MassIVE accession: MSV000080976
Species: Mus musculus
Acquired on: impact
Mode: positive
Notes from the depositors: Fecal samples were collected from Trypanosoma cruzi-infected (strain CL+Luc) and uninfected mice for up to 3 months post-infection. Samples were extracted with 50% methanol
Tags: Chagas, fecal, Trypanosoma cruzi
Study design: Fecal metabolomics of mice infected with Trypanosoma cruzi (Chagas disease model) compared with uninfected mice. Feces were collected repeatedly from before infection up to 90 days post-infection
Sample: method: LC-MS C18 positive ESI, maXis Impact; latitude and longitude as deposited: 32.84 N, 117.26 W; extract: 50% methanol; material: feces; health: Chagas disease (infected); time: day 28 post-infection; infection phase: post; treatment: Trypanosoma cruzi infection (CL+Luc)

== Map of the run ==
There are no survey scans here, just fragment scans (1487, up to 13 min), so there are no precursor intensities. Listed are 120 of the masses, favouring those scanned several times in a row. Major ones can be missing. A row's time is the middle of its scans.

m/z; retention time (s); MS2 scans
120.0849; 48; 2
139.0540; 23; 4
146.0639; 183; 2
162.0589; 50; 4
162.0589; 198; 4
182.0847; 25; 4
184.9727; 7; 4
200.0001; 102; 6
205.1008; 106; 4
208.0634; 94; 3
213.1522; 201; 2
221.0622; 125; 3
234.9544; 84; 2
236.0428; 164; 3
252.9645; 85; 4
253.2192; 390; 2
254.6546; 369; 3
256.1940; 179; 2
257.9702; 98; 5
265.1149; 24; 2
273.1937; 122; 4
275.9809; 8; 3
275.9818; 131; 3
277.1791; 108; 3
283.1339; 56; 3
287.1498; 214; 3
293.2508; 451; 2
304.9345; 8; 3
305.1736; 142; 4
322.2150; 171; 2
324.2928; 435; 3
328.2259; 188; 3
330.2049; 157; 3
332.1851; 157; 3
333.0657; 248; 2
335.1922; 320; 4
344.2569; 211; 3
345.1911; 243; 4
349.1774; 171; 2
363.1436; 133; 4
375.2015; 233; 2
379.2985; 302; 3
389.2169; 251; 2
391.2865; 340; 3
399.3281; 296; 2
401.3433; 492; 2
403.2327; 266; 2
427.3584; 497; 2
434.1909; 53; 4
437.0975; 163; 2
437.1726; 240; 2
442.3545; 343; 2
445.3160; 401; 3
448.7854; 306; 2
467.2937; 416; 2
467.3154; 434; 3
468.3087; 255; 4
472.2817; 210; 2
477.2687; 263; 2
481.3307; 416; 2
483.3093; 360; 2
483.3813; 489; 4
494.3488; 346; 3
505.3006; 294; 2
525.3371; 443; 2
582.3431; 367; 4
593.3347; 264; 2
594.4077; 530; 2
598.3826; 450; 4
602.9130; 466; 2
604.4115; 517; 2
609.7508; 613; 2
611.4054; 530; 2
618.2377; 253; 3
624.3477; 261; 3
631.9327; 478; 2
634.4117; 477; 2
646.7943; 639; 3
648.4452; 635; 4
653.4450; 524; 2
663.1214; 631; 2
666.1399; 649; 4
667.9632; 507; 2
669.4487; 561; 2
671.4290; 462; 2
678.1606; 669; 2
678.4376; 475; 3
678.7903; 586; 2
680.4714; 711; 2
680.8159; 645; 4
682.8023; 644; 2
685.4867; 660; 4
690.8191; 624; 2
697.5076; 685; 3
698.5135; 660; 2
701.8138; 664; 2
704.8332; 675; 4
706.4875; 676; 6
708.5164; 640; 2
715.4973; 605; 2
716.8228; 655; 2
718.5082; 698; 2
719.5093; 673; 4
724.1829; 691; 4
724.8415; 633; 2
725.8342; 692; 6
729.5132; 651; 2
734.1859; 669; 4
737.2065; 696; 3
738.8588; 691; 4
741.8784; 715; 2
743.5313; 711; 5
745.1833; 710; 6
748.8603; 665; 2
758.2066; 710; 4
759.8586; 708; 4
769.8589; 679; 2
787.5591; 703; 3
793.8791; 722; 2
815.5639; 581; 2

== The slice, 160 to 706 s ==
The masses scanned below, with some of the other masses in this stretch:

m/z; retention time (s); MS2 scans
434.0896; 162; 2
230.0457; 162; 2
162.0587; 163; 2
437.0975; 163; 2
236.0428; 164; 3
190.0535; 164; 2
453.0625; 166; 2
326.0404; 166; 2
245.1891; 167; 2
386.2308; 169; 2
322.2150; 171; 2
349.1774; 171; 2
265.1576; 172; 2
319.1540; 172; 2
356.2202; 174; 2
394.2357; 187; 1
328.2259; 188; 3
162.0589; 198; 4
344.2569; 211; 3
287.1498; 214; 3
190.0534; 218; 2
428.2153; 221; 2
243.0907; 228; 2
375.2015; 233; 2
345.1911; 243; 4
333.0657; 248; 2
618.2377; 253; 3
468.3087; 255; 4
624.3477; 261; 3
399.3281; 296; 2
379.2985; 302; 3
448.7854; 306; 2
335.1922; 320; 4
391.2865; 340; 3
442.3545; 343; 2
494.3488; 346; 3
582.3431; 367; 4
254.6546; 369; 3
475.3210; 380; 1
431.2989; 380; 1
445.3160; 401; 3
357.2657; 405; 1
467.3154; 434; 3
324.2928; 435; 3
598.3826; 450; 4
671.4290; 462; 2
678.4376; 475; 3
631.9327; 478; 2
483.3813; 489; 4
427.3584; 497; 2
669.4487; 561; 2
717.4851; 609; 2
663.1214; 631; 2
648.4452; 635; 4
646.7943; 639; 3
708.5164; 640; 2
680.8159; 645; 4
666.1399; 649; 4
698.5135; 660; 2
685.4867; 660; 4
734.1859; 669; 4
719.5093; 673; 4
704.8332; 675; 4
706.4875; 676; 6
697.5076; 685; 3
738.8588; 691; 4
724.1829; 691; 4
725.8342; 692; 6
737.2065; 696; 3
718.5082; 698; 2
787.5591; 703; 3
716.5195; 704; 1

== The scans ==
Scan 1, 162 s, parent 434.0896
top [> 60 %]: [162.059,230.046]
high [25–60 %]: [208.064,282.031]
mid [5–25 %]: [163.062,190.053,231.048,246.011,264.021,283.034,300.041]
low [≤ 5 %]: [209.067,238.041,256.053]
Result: Ranked ion formulas (unconfirmed): C15H20N3O10S+ 0.19.

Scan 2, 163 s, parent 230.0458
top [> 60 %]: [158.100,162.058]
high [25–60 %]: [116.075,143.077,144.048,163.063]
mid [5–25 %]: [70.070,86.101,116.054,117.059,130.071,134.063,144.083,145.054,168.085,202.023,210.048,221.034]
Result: Ion formula probably C7H13NNaO4S+. Another ion of the same compound would help confirm this. Some main peaks are unassigned, so the spectrum may be mixed.

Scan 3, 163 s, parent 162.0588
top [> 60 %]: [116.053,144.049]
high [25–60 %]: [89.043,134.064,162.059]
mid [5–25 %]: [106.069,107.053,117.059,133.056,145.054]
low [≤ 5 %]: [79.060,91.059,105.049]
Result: Ion formula probably C6H12NO2S+. This scan alone may not settle the call. (p = 0.86).
Annotated peaks:
89.043 = C4H9S+ (C2H3NO2 lost)
106.069 = C4H12NS+ (C2O2 lost)
107.053 = C4H11OS+ (C2HNO lost)
116.053 = C5H10NS+ (CH2O2 lost)
134.064 = C5H12NOS+ (CO lost)
144.049 = C6H10NOS+ (H2O lost)
162.059 = C6H12NO2S+ precursor

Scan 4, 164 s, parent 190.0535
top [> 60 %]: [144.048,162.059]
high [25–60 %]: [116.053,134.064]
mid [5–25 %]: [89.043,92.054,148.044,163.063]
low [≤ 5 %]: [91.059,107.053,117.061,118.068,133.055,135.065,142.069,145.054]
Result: Reads as metal adduct ion. (p = 0.68)

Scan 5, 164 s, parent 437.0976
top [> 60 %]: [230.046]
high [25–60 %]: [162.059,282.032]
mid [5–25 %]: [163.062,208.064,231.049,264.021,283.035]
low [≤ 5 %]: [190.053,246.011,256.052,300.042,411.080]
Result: Ion formula probably C20H18N2NaO8+. (p = 0.87)

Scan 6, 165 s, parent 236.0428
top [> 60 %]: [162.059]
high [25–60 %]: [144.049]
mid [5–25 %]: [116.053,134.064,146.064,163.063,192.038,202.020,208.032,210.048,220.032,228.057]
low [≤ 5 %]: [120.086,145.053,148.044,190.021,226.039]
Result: Ranked ion formulas (unconfirmed): C8H14NO3S2+ 0.19.

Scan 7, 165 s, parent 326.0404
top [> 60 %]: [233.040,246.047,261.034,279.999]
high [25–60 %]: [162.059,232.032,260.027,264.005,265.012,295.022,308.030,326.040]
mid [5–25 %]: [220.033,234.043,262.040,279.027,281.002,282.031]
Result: Ion formula C11H12N5O3S2+; adduct and structure open. (p = 0.95).
Annotated peaks:
308.030 = C11H10N5O2S2+ (H2O lost)
326.040 = C11H12N5O3S2+ precursor

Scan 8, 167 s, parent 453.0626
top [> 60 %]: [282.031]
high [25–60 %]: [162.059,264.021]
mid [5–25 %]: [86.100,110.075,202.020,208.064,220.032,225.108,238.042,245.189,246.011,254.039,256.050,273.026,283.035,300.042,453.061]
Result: Ranked ion formulas (unconfirmed): C18H17N2O10S+ 0.18.

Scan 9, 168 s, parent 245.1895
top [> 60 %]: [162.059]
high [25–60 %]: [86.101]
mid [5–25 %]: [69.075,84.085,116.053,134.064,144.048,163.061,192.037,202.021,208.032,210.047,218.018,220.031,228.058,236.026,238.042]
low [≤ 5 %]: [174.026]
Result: Ion formula probably C12H25N2O3+. This scan alone may not settle the call. Some main peaks are unassigned, so the spectrum may be mixed.

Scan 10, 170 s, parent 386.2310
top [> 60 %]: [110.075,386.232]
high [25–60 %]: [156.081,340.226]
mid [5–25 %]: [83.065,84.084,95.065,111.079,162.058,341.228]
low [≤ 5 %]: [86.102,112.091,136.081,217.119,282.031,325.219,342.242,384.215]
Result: Ion formula probably C18H32N3O6+. This scan alone may not settle the call.

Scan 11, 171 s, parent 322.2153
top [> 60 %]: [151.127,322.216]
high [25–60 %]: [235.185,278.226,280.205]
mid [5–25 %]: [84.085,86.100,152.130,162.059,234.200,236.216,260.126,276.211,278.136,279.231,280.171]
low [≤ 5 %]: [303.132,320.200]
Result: Losses from the precursor: C2H2O to 280.205, CO2 to 278.226, CH2O2 to 276.211.

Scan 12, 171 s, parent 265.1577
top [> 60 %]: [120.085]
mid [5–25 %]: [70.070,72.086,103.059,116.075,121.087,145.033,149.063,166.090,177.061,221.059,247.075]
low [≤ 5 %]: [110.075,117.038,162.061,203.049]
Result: Ion C14H21N2O3+, likely [M+H]+ of C14H20N2O3; structure open. Some main peaks are unassigned, so the spectrum may be mixed.

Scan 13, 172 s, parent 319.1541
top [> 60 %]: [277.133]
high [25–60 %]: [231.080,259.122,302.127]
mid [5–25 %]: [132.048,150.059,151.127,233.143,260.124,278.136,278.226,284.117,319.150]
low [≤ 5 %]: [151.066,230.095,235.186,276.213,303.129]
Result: Ion formula probably C14H19N6O3+. This scan alone may not settle the call. (p = 0.71).
Annotated peaks:
230.095 = C12H12N3O2+ (C2H7N3O lost)
231.080 = C12H11N2O3+ (C2H8N4 lost)
233.143 = C12H17N4O+ (C2H2N2O2 lost)
259.122 = C13H15N4O2+ (CH4N2O lost)
277.133 = C13H17N4O3+ (CH2N2 lost)
284.117 = C14H14N5O2+ (H2O + NH3 lost)
302.127 = C14H16N5O3+ (NH3 lost)
319.150 = C14H19N6O3+ precursor

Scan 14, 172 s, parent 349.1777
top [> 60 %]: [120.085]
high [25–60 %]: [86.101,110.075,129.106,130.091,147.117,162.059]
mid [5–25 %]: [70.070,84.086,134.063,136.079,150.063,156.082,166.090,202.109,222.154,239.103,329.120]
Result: Ion formula probably C18H25N2O5+. Some main peaks are unassigned, so the spectrum may be mixed.

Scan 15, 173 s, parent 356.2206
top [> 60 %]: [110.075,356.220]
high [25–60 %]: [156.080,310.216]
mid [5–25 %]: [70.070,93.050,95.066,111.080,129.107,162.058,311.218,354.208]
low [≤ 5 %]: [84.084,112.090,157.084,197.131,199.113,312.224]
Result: Ion formula C17H30N3O5+; adduct and structure open. This scan alone may not settle the call.

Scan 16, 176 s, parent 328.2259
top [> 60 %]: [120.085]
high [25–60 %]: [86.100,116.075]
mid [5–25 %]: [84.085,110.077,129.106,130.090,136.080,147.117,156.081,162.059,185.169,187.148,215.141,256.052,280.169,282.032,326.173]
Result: Ion formula probably C16H30N3O4+. Some main peaks are unassigned, so the spectrum may be mixed.

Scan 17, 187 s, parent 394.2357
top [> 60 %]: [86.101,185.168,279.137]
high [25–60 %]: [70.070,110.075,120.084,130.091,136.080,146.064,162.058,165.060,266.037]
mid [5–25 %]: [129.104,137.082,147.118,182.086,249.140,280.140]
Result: Ion formula probably C20H32N3O5+. This scan alone may not settle the call. Some main peaks are unassigned, so the spectrum may be mixed.

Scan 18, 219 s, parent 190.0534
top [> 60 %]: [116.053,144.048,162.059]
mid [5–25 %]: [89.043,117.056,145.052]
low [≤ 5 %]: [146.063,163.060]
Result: Reads as metal adduct ion. (p = 0.68)

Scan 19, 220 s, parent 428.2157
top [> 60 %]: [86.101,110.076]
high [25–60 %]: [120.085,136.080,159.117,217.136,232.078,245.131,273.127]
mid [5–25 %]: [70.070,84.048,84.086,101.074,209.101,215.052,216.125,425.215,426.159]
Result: No annotation.

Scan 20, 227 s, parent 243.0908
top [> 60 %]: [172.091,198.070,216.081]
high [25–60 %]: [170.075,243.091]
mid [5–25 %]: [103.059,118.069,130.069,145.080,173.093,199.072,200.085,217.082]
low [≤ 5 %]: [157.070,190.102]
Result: Ion formula probably C12H11N4O2+. This scan alone may not settle the call. Some main peaks are unassigned, so the spectrum may be mixed.

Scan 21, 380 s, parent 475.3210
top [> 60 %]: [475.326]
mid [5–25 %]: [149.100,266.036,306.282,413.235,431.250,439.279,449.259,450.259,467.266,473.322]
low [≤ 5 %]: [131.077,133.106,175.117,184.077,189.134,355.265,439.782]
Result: No annotation.

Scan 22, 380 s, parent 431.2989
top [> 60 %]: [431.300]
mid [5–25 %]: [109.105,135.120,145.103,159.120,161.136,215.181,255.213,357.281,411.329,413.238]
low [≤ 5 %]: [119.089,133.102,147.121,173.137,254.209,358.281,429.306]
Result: No confident match or formula.

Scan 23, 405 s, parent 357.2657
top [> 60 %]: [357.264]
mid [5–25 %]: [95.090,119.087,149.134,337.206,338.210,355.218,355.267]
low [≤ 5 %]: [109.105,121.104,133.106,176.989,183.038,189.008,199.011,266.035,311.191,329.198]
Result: Not annotated.

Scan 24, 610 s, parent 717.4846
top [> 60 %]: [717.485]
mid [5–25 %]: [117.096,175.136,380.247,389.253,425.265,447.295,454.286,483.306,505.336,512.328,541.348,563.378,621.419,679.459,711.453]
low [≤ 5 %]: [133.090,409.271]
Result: Ion formula probably C36H70NaO12+. This spectrum alone may not be enough to confirm it.

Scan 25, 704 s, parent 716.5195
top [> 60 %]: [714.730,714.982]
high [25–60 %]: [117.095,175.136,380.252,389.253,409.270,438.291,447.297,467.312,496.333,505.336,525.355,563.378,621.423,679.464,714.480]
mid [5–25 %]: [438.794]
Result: Ion formula probably C35H74NO13+. This spectrum alone may not be enough to confirm it.

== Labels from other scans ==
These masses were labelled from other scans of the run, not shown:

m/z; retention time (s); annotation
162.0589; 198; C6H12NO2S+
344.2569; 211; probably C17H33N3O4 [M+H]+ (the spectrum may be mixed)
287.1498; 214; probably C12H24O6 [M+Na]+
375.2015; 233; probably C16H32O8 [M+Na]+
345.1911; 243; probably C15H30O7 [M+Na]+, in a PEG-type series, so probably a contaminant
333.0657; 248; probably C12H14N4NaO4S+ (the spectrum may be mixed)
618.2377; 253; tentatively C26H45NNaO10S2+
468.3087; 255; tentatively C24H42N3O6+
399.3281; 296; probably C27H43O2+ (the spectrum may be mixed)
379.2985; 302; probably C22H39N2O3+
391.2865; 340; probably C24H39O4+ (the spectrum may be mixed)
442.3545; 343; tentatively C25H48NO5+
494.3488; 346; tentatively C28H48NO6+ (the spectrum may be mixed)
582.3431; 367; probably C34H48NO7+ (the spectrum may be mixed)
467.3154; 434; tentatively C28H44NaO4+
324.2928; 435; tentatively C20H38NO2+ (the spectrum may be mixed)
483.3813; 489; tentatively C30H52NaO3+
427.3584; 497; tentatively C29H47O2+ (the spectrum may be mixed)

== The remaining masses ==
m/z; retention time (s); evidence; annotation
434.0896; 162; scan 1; unknown
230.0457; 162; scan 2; tentatively C7H13NNaO4S+ (the spectrum may be mixed)
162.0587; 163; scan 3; tentatively C6H12NO2S+
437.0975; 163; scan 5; tentatively C20H18N2NaO8+
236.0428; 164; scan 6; unknown
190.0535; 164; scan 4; probably a metal adduct ion
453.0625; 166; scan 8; unknown
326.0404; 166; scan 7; C11H12N5O3S2+
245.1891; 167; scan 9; tentatively C12H25N2O3+ (the spectrum may be mixed)
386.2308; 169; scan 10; tentatively C18H32N3O6+
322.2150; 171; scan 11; unknown
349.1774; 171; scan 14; tentatively C18H25N2O5+ (the spectrum may be mixed)
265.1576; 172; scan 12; probably C14H20N2O3 [M+H]+ (the spectrum may be mixed)
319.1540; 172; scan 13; tentatively C14H19N6O3+
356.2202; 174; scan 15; probably C17H30N3O5+
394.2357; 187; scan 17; tentatively C20H32N3O5+ (the spectrum may be mixed)
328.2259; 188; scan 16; tentatively C16H30N3O4+ (the spectrum may be mixed)
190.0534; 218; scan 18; probably a metal adduct ion
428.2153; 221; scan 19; unknown
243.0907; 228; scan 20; tentatively C12H11N4O2+ (the spectrum may be mixed)
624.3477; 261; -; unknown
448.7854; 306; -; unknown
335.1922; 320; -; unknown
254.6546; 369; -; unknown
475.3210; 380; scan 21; unknown
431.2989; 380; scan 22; unknown
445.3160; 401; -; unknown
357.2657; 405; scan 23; unknown
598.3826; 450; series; probably an ethoxylated polymer, one of a series with steps of C2H4O
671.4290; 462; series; probably an ethoxylated polymer, one of a series with steps of C2H4O
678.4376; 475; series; probably an ethoxylated polymer, one of a series with steps of C2H4O
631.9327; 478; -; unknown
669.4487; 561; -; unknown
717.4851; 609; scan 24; tentatively C36H70NaO12+, in a PEG-type series, so probably a contaminant
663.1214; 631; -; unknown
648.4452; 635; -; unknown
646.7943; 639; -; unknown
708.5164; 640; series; probably an ethoxylated polymer, one of a series with steps of C2H4O
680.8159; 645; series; probably an ethoxylated polymer, one of a series with steps of C2H4O
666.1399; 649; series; probably an ethoxylated polymer, one of a series with steps of C2H4O
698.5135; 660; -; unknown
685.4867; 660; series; probably an ethoxylated polymer, one of a series with steps of C2H4O
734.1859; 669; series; probably an ethoxylated polymer, one of a series with steps of C2H4O
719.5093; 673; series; probably an ethoxylated polymer, one of a series with steps of C2H4O
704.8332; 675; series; probably an ethoxylated polymer, one of a series with steps of C2H4O
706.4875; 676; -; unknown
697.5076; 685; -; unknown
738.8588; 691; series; probably an ethoxylated polymer, one of a series with steps of C2H4O
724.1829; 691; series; probably an ethoxylated polymer, one of a series with steps of C2H4O
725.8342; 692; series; probably an ethoxylated polymer, one of a series with steps of C2H4O
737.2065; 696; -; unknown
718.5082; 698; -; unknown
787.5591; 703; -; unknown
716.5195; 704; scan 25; tentatively C35H74NO13+